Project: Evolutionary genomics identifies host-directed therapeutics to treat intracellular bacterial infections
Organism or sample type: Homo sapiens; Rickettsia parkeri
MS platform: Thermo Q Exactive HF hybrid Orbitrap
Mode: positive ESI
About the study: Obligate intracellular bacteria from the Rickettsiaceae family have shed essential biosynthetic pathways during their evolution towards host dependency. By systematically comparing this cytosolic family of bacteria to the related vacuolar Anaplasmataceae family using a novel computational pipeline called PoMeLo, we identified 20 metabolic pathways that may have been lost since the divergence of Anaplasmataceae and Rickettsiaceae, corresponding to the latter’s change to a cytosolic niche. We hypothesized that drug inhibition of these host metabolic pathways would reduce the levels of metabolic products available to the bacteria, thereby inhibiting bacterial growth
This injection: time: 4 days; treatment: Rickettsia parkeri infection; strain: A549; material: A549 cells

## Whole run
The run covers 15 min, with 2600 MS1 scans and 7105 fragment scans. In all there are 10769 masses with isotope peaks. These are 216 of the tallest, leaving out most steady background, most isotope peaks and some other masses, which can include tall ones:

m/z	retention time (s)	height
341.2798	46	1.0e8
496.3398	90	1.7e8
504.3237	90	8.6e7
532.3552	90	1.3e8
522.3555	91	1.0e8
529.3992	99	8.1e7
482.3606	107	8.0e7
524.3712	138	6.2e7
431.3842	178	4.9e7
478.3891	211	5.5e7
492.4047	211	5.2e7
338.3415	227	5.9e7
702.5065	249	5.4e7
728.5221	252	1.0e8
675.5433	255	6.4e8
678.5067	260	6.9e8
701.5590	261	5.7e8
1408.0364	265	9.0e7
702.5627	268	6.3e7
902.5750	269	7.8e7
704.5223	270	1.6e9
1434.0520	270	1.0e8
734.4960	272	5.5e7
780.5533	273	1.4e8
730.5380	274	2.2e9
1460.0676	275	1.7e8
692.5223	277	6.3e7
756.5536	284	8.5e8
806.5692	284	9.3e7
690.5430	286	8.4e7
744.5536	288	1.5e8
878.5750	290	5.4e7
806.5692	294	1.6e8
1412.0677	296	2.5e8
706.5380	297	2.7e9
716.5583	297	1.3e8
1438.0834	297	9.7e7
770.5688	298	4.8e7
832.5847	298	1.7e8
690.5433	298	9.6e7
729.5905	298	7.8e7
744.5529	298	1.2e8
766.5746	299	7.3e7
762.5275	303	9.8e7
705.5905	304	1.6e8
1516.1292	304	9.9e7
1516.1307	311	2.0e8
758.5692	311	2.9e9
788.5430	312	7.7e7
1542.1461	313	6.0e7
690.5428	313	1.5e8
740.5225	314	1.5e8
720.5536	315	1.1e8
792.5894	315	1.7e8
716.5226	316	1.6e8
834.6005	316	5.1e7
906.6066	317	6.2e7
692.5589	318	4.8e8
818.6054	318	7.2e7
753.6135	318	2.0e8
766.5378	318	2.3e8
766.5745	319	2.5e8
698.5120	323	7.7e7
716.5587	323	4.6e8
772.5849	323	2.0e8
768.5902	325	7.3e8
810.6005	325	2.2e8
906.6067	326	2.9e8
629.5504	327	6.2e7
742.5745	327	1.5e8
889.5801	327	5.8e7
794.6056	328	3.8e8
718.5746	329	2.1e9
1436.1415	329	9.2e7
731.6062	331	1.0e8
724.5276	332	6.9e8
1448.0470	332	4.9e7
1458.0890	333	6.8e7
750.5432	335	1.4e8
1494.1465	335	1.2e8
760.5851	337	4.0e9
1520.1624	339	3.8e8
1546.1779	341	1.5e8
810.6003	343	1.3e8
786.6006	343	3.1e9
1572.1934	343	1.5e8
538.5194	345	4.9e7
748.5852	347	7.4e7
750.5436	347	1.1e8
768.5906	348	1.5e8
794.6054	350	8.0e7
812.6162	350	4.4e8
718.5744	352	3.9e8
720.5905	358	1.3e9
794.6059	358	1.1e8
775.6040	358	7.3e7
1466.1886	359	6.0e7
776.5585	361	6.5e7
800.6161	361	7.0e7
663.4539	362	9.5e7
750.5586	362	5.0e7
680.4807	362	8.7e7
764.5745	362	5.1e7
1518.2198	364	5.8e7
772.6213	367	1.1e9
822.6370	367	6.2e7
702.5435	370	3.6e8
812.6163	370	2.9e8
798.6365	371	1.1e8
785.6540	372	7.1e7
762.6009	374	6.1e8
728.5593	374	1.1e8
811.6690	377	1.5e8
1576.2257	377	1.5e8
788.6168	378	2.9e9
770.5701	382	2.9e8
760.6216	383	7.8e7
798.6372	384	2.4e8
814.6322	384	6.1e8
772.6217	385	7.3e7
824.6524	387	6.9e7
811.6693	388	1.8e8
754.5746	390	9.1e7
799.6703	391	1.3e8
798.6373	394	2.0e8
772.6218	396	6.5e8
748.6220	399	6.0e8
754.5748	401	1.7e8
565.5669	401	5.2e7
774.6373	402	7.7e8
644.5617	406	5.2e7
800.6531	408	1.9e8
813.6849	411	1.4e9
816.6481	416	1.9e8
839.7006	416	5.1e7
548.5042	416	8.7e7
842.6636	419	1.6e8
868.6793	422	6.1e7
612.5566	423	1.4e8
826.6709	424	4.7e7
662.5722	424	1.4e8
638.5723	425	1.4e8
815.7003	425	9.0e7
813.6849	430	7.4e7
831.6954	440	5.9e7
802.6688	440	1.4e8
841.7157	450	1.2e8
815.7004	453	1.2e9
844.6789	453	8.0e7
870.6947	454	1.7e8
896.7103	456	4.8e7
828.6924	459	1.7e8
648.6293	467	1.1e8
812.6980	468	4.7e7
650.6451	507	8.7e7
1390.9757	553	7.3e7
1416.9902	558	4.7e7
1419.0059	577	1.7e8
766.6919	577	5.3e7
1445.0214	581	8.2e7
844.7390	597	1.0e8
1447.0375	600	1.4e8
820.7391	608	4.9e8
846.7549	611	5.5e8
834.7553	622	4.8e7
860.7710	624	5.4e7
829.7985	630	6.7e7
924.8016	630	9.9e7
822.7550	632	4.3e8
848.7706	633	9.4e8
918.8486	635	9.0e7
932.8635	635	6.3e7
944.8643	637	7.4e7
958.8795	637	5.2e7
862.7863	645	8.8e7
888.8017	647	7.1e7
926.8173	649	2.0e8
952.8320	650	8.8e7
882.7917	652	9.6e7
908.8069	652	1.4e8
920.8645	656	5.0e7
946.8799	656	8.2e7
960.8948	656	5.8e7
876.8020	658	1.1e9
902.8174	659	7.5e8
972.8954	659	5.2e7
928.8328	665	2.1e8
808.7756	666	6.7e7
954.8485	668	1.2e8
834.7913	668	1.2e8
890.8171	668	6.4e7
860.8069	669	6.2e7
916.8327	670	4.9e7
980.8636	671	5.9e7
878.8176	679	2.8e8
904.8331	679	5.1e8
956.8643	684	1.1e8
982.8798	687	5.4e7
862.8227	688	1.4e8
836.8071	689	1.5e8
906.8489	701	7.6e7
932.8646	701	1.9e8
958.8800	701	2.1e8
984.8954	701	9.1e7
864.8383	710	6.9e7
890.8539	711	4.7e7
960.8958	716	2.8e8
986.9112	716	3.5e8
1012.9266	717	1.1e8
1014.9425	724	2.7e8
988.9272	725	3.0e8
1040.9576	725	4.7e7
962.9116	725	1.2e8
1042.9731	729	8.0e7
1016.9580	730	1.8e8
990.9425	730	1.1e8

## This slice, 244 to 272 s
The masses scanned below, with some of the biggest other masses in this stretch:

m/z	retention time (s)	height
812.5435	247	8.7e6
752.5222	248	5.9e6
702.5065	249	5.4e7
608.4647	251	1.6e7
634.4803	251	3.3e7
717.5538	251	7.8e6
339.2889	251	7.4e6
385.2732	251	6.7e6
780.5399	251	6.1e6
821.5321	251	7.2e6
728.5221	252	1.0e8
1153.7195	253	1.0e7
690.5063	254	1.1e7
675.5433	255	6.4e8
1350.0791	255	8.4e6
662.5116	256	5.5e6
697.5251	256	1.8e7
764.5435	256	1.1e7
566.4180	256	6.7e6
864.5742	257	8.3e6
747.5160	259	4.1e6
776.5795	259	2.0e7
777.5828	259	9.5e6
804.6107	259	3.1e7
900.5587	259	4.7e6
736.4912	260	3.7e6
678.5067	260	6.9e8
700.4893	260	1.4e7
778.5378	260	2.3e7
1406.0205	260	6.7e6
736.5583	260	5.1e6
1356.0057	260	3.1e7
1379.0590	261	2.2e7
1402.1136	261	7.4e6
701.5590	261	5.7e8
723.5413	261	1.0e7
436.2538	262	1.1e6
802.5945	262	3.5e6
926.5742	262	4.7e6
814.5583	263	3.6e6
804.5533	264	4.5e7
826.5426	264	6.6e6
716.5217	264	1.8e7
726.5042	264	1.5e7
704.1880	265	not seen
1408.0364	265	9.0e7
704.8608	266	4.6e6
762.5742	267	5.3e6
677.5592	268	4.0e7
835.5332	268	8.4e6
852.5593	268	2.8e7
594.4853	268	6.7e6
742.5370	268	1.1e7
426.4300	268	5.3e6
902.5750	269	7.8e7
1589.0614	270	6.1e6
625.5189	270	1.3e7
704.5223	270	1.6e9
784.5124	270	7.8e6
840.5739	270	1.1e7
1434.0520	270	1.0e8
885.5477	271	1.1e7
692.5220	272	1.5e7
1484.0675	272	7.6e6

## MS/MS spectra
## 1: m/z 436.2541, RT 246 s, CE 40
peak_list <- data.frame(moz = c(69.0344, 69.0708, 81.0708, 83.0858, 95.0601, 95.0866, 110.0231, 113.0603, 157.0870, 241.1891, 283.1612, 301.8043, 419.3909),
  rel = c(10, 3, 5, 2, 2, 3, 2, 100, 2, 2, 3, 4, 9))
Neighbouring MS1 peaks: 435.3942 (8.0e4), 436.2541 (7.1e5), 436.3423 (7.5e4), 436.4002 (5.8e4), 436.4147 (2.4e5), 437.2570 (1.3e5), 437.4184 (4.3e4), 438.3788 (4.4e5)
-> Fragments: 113.0603 C6H9O2+, 81.0708 C6H9+, 69.0344 C4H5O+. Composition C20H38NO9+; not identified further. (p = 0.97)

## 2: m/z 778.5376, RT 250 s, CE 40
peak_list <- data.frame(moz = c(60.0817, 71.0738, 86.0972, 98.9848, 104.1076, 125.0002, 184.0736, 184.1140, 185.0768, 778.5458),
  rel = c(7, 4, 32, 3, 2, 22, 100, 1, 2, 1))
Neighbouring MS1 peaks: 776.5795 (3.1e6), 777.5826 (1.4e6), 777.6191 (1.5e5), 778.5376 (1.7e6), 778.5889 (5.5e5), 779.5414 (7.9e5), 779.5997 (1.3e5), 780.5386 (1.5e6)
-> Peaks explained: 184.0736 C5H15NO4P+, 125.0002 C2H6O4P+, 86.0972 C5H12N+, 60.0817 C3H10N+. Level 3: PC 36:6 | C44H76NO8P | [M+H]+.

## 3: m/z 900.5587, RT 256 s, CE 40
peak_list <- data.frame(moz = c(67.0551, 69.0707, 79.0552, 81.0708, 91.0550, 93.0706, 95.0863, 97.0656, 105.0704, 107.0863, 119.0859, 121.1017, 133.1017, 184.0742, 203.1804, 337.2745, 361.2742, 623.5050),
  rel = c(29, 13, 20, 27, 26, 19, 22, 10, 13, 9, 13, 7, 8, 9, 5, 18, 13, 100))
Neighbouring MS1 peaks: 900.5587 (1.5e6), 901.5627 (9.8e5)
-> Composition C47H83NO13P+; not identified further. (p = 0.93)

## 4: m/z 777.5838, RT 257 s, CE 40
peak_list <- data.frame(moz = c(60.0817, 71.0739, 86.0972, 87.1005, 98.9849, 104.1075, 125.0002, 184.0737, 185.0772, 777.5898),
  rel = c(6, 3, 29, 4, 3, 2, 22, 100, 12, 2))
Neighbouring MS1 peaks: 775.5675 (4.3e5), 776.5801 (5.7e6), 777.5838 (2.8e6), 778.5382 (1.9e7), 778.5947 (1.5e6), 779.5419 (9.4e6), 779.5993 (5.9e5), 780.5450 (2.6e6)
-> Likely the lipid PC 34:1;O (C42H82NO9P, [M+H]+). The selected precursor is its M+1 isotope peak. (p = 0.79)

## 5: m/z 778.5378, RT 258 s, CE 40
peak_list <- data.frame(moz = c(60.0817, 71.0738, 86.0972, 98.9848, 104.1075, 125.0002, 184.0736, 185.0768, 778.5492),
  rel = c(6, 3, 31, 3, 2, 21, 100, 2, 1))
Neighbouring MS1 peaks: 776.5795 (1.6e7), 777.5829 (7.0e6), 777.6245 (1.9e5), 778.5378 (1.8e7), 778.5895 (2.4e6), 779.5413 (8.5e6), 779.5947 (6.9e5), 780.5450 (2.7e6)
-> Peaks explained: 184.0736 C5H15NO4P+, 86.0972 C5H12N+. Lipid: PC 36:6 (C44H76NO8P, [M+H]+).

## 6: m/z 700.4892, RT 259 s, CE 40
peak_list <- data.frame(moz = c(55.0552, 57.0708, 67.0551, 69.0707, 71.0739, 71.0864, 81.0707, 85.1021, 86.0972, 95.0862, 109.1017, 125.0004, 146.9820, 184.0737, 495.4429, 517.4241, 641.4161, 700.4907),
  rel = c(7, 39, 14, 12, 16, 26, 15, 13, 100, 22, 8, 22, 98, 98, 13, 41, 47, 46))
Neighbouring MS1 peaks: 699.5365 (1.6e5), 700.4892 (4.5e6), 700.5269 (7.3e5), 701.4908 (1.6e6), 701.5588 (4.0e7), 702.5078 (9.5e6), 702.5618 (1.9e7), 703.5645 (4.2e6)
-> Peaks explained: 146.9820 C2H5NaO4P+, 95.0862 C7H11+, 86.0972 C5H12N+, 81.0707 C6H9+, 71.0864 C5H11+, 57.0708 C4H9+. Composition C36H72NNaO8P+; not identified further. (p = 1.00)

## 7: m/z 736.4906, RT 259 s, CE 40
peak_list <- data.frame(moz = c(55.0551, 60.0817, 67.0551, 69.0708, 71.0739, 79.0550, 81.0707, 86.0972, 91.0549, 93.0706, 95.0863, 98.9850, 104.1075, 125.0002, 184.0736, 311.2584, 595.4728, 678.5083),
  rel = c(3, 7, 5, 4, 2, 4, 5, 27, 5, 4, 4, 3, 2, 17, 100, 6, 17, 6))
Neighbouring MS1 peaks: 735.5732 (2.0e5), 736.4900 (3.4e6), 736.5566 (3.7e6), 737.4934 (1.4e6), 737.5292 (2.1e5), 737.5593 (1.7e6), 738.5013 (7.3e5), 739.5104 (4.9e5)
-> Assigned product ions: 184.0736 C5H15NO4P+, 125.0002 C2H6O4P+, 86.0972 C5H12N+. Composition C41H71NO8P+; not identified further. (p = 0.91)

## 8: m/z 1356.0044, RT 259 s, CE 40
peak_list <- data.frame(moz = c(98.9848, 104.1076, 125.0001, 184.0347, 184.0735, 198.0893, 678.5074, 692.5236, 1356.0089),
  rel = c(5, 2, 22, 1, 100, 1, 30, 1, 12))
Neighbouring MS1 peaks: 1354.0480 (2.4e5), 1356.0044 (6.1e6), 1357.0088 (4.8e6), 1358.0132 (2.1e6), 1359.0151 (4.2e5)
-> Comes out with scan 6, and together they fit one molecule, C36H72NO8P, as [M+Na]+ there and [2M+H]+ here. That would make the ion C72H145N2O16P2+.

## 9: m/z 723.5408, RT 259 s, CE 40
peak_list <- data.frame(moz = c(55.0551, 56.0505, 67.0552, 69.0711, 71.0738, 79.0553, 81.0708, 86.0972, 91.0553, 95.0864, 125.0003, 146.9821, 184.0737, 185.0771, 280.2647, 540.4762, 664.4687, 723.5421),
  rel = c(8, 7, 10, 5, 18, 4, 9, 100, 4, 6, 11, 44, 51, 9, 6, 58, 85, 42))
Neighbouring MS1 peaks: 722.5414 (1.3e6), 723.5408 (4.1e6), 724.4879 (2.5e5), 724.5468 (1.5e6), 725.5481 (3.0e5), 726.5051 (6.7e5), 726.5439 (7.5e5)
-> Assigned product ions: 146.9821 C2H5NaO4P+, 86.0972 C5H12N+. Likely formula C39H77N2O6P ([M+Na]+, ion C39H77N2NaO6P+). (p = 0.98)

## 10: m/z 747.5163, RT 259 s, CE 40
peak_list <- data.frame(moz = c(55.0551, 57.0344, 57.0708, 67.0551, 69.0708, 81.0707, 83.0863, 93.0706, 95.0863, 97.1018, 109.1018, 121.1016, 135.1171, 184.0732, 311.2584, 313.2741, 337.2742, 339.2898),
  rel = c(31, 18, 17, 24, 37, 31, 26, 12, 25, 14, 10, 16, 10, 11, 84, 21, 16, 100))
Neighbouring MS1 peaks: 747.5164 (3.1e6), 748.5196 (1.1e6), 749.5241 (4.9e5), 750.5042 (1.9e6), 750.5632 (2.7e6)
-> Best ion formula, uncertain: C40H76O10P+. Another ion of the same compound would help confirm this. (p = 0.51)

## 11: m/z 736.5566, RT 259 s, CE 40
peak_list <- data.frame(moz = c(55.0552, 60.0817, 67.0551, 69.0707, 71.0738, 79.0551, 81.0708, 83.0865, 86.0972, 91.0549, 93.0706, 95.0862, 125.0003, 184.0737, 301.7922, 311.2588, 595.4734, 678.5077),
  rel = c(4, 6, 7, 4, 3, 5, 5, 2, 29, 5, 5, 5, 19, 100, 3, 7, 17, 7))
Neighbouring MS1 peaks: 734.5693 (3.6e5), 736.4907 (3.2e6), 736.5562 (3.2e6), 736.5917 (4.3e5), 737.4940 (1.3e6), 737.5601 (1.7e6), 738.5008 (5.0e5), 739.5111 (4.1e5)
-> Fragments with one fitting formula: 91.0549 C7H7+, 86.0972 C5H12N+, 81.0708 C6H9+, 67.0551 C5H7+. The spectrum may be mixed.

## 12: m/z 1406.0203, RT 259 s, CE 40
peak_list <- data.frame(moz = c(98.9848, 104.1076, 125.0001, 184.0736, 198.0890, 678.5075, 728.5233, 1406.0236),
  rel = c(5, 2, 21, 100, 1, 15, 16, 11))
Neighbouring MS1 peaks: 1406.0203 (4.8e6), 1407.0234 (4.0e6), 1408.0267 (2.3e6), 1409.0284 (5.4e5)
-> [2M+Na]+ of PC 29:0, C37H74NO8P. Another ion of the same compound would help confirm this. (p = 0.91)

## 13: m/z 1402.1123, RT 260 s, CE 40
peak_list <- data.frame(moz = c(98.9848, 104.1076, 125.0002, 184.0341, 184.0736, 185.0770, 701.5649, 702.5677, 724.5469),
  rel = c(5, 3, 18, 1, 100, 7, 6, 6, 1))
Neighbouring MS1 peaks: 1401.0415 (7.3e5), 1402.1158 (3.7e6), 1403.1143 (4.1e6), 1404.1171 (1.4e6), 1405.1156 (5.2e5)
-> Likely the lipid SM 34:2;O2 (C39H77N2O6P, [2M+H]+). Another ion of the same compound would help confirm this. (p = 0.85)

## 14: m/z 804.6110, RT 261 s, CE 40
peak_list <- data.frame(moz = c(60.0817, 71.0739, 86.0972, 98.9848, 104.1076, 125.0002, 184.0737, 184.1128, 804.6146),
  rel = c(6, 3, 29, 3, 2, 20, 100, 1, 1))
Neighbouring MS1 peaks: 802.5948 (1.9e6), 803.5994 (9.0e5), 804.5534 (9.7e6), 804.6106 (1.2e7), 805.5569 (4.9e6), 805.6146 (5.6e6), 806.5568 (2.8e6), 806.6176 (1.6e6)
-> Likely formula C44H86NO9P ([M+H]+, ion C44H87NO9P+). (p = 0.74)

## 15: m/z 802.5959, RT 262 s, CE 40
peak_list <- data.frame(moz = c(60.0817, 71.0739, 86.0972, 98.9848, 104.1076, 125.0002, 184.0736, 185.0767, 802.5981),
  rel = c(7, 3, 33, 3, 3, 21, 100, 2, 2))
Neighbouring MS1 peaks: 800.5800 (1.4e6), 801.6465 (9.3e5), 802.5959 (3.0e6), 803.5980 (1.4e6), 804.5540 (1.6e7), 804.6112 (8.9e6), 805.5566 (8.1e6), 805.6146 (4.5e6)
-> Peaks explained: 184.0736 C5H15NO4P+, 86.0972 C5H12N+. [M+H]+ of PC 36:2;O, C44H84NO9P. (p = 0.93)

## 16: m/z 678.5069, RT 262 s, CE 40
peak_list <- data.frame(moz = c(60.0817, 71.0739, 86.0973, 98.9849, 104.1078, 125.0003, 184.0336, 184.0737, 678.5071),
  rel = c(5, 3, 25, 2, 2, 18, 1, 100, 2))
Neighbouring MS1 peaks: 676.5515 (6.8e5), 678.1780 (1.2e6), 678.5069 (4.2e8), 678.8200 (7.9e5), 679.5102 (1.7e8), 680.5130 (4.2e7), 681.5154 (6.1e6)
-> Elutes with scan 6, and the two masses fit one molecule, C36H72NO8P, as [M+Na]+ there and [M+H]+ here. Fragment formulas: 184.0737 C5H15NO4P+, 86.0973 C5H12N+. phosphatidylcholine; PC 28:0; C36H72NO8P; [M+H]+. Sum composition; the individual chains are not resolved.

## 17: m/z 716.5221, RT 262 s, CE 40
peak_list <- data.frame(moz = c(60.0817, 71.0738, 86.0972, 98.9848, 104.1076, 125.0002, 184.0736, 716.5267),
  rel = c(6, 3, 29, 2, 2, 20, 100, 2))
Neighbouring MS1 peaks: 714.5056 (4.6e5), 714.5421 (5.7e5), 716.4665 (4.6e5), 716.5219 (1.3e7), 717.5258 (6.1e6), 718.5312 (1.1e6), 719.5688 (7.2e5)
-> Fragment formulas: 184.0736 C5H15NO4P+, 125.0002 C2H6O4P+, 86.0972 C5H12N+, 60.0817 C3H10N+. Formula only (level 4): ion C39H75NO8P+; adduct uncertain.

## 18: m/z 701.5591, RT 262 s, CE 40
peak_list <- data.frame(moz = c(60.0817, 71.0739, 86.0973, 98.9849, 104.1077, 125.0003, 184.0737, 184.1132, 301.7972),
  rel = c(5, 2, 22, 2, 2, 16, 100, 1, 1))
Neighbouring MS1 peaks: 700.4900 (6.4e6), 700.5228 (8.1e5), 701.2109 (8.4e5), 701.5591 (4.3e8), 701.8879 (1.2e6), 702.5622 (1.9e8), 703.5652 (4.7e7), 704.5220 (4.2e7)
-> Comes out with scan 13, and together they fit one molecule, C39H77N2O6P, as [2M+H]+ there and [M+H]+ here. Peaks explained: 184.0737 C5H15NO4P+, 86.0973 C5H12N+. sphingomyelin; SM 34:2;O2; C39H77N2O6P; [M+H]+. Sum composition; the individual chains are not resolved.

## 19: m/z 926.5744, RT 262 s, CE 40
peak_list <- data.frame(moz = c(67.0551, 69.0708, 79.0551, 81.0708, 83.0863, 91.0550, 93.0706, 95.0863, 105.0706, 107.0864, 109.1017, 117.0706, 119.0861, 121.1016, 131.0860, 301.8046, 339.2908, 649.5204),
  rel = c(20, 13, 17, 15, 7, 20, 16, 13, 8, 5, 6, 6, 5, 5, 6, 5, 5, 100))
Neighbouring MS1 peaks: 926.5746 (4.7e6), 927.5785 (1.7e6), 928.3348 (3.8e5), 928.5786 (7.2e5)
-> Peaks explained: 649.5204 C36H74O7P+, 91.0550 C7H7+, 67.0551 C5H7+. Level 3: PI 40:7 | C49H81O13P | [M+NH4]+.

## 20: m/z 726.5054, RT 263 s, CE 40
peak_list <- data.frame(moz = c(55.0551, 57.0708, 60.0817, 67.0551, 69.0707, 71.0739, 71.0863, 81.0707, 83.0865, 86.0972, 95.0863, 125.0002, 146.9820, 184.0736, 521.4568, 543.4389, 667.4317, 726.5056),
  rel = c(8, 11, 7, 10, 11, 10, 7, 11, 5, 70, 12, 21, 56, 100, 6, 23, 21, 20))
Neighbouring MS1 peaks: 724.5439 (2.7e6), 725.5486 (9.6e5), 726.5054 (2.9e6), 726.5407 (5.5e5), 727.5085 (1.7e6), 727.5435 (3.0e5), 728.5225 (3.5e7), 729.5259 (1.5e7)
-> Fragments: 146.9820 C2H5NaO4P+, 95.0863 C7H11+, 86.0972 C5H12N+, 69.0707 C5H9+. Composition C38H74NNaO8P+; not identified further. (p = 0.93) Class: Glycerophospholipids.

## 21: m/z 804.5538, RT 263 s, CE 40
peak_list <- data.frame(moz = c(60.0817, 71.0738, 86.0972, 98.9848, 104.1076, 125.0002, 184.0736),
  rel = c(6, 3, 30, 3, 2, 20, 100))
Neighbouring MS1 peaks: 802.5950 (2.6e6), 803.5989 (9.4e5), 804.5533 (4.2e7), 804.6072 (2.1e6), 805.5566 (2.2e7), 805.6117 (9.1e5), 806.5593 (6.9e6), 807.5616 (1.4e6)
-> Assigned product ions: 184.0736 C5H15NO4P+, 125.0002 C2H6O4P+, 86.0972 C5H12N+. [M+H]+ of PC 38:7, C46H78NO8P (rule-based lipid annotation).

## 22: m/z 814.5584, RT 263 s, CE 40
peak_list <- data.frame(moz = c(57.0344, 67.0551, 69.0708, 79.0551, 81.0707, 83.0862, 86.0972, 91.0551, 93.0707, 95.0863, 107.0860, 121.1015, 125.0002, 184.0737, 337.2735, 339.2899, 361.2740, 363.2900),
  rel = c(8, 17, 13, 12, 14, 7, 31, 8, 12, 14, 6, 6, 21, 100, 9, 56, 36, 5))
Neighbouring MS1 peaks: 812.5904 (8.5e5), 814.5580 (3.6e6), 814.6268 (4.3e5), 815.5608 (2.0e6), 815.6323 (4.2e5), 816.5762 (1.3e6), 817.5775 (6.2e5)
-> Assigned ions: 184.0737 C5H15NO4P+, 125.0002 C2H6O4P+, 86.0972 C5H12N+, 67.0551 C5H7+. [M+H]+ of PS 38:3, C44H80NO10P. (p = 0.95)

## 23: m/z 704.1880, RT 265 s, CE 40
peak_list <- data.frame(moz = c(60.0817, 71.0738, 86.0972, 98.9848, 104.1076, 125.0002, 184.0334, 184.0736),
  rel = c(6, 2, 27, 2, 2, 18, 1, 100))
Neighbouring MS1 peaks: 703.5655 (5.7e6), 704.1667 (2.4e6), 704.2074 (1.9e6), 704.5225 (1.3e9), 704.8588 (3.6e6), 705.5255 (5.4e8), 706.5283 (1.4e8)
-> Fragments with one fitting formula: 86.0972 C5H12N+, 60.0817 C3H10N+.

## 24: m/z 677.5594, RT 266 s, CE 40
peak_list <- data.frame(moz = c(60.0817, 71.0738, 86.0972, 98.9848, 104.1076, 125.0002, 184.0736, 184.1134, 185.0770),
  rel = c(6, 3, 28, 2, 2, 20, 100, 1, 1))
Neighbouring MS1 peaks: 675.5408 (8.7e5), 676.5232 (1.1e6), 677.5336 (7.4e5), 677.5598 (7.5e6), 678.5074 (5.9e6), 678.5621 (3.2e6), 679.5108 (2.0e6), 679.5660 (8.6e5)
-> Assigned ions: 184.0736 C5H15NO4P+, 125.0002 C2H6O4P+, 86.0972 C5H12N+, 60.0817 C3H10N+. [M+H]+ of SM 32:0;O2, C37H77N2O6P (rule-based lipid annotation).

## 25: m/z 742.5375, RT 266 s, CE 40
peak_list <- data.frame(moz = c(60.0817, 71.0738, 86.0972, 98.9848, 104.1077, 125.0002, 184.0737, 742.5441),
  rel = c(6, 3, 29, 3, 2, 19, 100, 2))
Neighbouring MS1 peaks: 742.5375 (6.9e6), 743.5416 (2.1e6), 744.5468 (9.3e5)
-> Fragments: 184.0737 C5H15NO4P+, 86.0972 C5H12N+. Composition C41H77NO8P+; not identified further. (p = 1.00)

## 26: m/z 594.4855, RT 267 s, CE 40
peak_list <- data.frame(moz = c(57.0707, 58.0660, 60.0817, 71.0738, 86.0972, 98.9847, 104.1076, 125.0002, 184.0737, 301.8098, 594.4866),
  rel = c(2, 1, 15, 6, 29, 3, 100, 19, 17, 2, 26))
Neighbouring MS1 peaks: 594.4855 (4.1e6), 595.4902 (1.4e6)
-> Fragment formulas: 184.0737 C5H15NO4P+, 125.0002 C2H6O4P+, 104.1076 C5H14NO+, 86.0972 C5H12N+. Composition C32H69NO6P+; not identified further. (p = 1.00)

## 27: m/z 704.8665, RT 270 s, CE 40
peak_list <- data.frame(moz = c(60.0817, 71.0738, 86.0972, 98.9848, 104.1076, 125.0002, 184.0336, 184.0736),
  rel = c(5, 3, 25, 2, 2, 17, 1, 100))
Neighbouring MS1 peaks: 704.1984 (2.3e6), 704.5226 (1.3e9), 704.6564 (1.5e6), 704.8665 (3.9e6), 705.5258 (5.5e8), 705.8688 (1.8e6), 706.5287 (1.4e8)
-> Fragments with one fitting formula: 86.0972 C5H12N+, 60.0817 C3H10N+. The spectrum may be mixed.

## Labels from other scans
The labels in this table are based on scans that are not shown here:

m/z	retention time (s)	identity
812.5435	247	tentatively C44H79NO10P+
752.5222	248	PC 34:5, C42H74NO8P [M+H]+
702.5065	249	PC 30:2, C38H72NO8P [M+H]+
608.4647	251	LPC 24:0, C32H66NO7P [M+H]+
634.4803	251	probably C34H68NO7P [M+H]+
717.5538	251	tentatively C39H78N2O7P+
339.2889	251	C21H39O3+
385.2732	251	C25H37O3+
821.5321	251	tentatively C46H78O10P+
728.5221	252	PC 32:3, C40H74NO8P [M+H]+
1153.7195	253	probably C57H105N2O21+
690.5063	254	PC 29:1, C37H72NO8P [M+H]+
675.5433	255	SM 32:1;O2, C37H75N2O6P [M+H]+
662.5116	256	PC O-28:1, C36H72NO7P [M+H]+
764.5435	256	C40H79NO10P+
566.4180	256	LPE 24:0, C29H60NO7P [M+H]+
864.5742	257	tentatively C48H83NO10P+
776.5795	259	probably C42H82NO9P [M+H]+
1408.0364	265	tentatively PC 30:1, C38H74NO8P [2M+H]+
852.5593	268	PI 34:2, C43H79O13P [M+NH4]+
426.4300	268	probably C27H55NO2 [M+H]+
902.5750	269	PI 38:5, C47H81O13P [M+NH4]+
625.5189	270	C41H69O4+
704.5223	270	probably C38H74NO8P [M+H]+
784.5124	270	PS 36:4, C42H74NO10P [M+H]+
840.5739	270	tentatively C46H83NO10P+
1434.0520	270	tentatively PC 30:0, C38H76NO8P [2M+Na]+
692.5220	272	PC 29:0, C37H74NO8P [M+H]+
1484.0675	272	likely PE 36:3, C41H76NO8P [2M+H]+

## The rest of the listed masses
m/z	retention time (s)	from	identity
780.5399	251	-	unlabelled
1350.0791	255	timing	probably [2M+H]+ of the molecule that gives 675.5433 (SM 32:1;O2)
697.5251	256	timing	probably [M+Na]+ of the molecule that gives 675.5433 (SM 32:1;O2)
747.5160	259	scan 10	tentatively C40H76O10P+
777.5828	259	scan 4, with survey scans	probably an isotope peak of 776.5795
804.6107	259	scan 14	probably C44H86NO9P [M+H]+
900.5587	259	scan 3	C47H83NO13P+
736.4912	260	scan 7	C41H71NO8P+
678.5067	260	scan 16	PC 28:0, C36H72NO8P [M+H]+
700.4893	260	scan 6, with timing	probably [M+Na]+ of the molecule that gives 678.5067 (PC 28:0)
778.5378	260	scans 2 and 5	PC 36:6, C44H76NO8P [M+H]+
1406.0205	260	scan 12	likely PC 29:0, C37H74NO8P [2M+Na]+
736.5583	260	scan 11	unlabelled
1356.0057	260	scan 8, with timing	probably [2M+H]+ of the molecule that gives 678.5067 (PC 28:0)
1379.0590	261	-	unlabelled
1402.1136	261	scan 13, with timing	probably [2M+H]+ of the molecule that gives 701.5590 (SM 34:2;O2)
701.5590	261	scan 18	SM 34:2;O2, C39H77N2O6P [M+H]+
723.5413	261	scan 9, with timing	probably [M+Na]+ of the molecule that gives 701.5590 (SM 34:2;O2)
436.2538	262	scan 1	C20H38NO9+
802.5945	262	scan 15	PC 36:2;O, C44H84NO9P [M+H]+
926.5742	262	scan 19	PI 40:7, C49H81O13P [M+NH4]+
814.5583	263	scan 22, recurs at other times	PS 38:3, C44H80NO10P [M+H]+ (perhaps background, or a peak's tail)
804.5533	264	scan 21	PC 38:7, C46H78NO8P [M+H]+
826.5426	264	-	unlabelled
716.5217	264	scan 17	C39H75NO8P+
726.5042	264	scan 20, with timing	probably [M+Na]+ of the molecule that gives 1408.0364 (tentatively PC 30:1)
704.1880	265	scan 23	unlabelled
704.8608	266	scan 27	unlabelled
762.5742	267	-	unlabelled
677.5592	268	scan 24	SM 32:0;O2, C37H77N2O6P [M+H]+
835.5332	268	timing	probably [M+H]+ of the molecule that gives 852.5593 (PI 34:2)
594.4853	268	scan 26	C32H69NO6P+
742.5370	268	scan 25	C41H77NO8P+
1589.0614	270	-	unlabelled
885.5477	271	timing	probably [M+H]+ of the molecule that gives 902.5750 (PI 38:5)

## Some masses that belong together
- At 255 s, 3 masses probably come from one molecule, SM 32:1;O2 (C37H75N2O6P): 675.5433 [M+H]+, 697.5251 [M+Na]+ and 1350.0791 [2M+H]+.
- At 260 s, 3 masses probably come from one molecule, PC 28:0 (C36H72NO8P): 678.5067 [M+H]+, 700.4893 [M+Na]+ and 1356.0057 [2M+H]+.
- At 261 s, 3 masses probably come from one molecule, SM 34:2;O2 (C39H77N2O6P): 701.5590 [M+H]+, 723.5413 [M+Na]+ and 1402.1136 [2M+H]+.
- At 265 s, 2 masses probably come from one molecule, tentatively PC 30:1 (C38H74NO8P): 1408.0364 [2M+H]+ and 726.5042 [M+Na]+.
- At 268 s, 2 masses probably come from one molecule, PI 34:2 (C43H79O13P): 852.5593 [M+NH4]+ and 835.5332 [M+H]+.
- At 269 s, 2 masses probably come from one molecule, PI 38:5 (C47H81O13P): 902.5750 [M+NH4]+ and 885.5477 [M+H]+.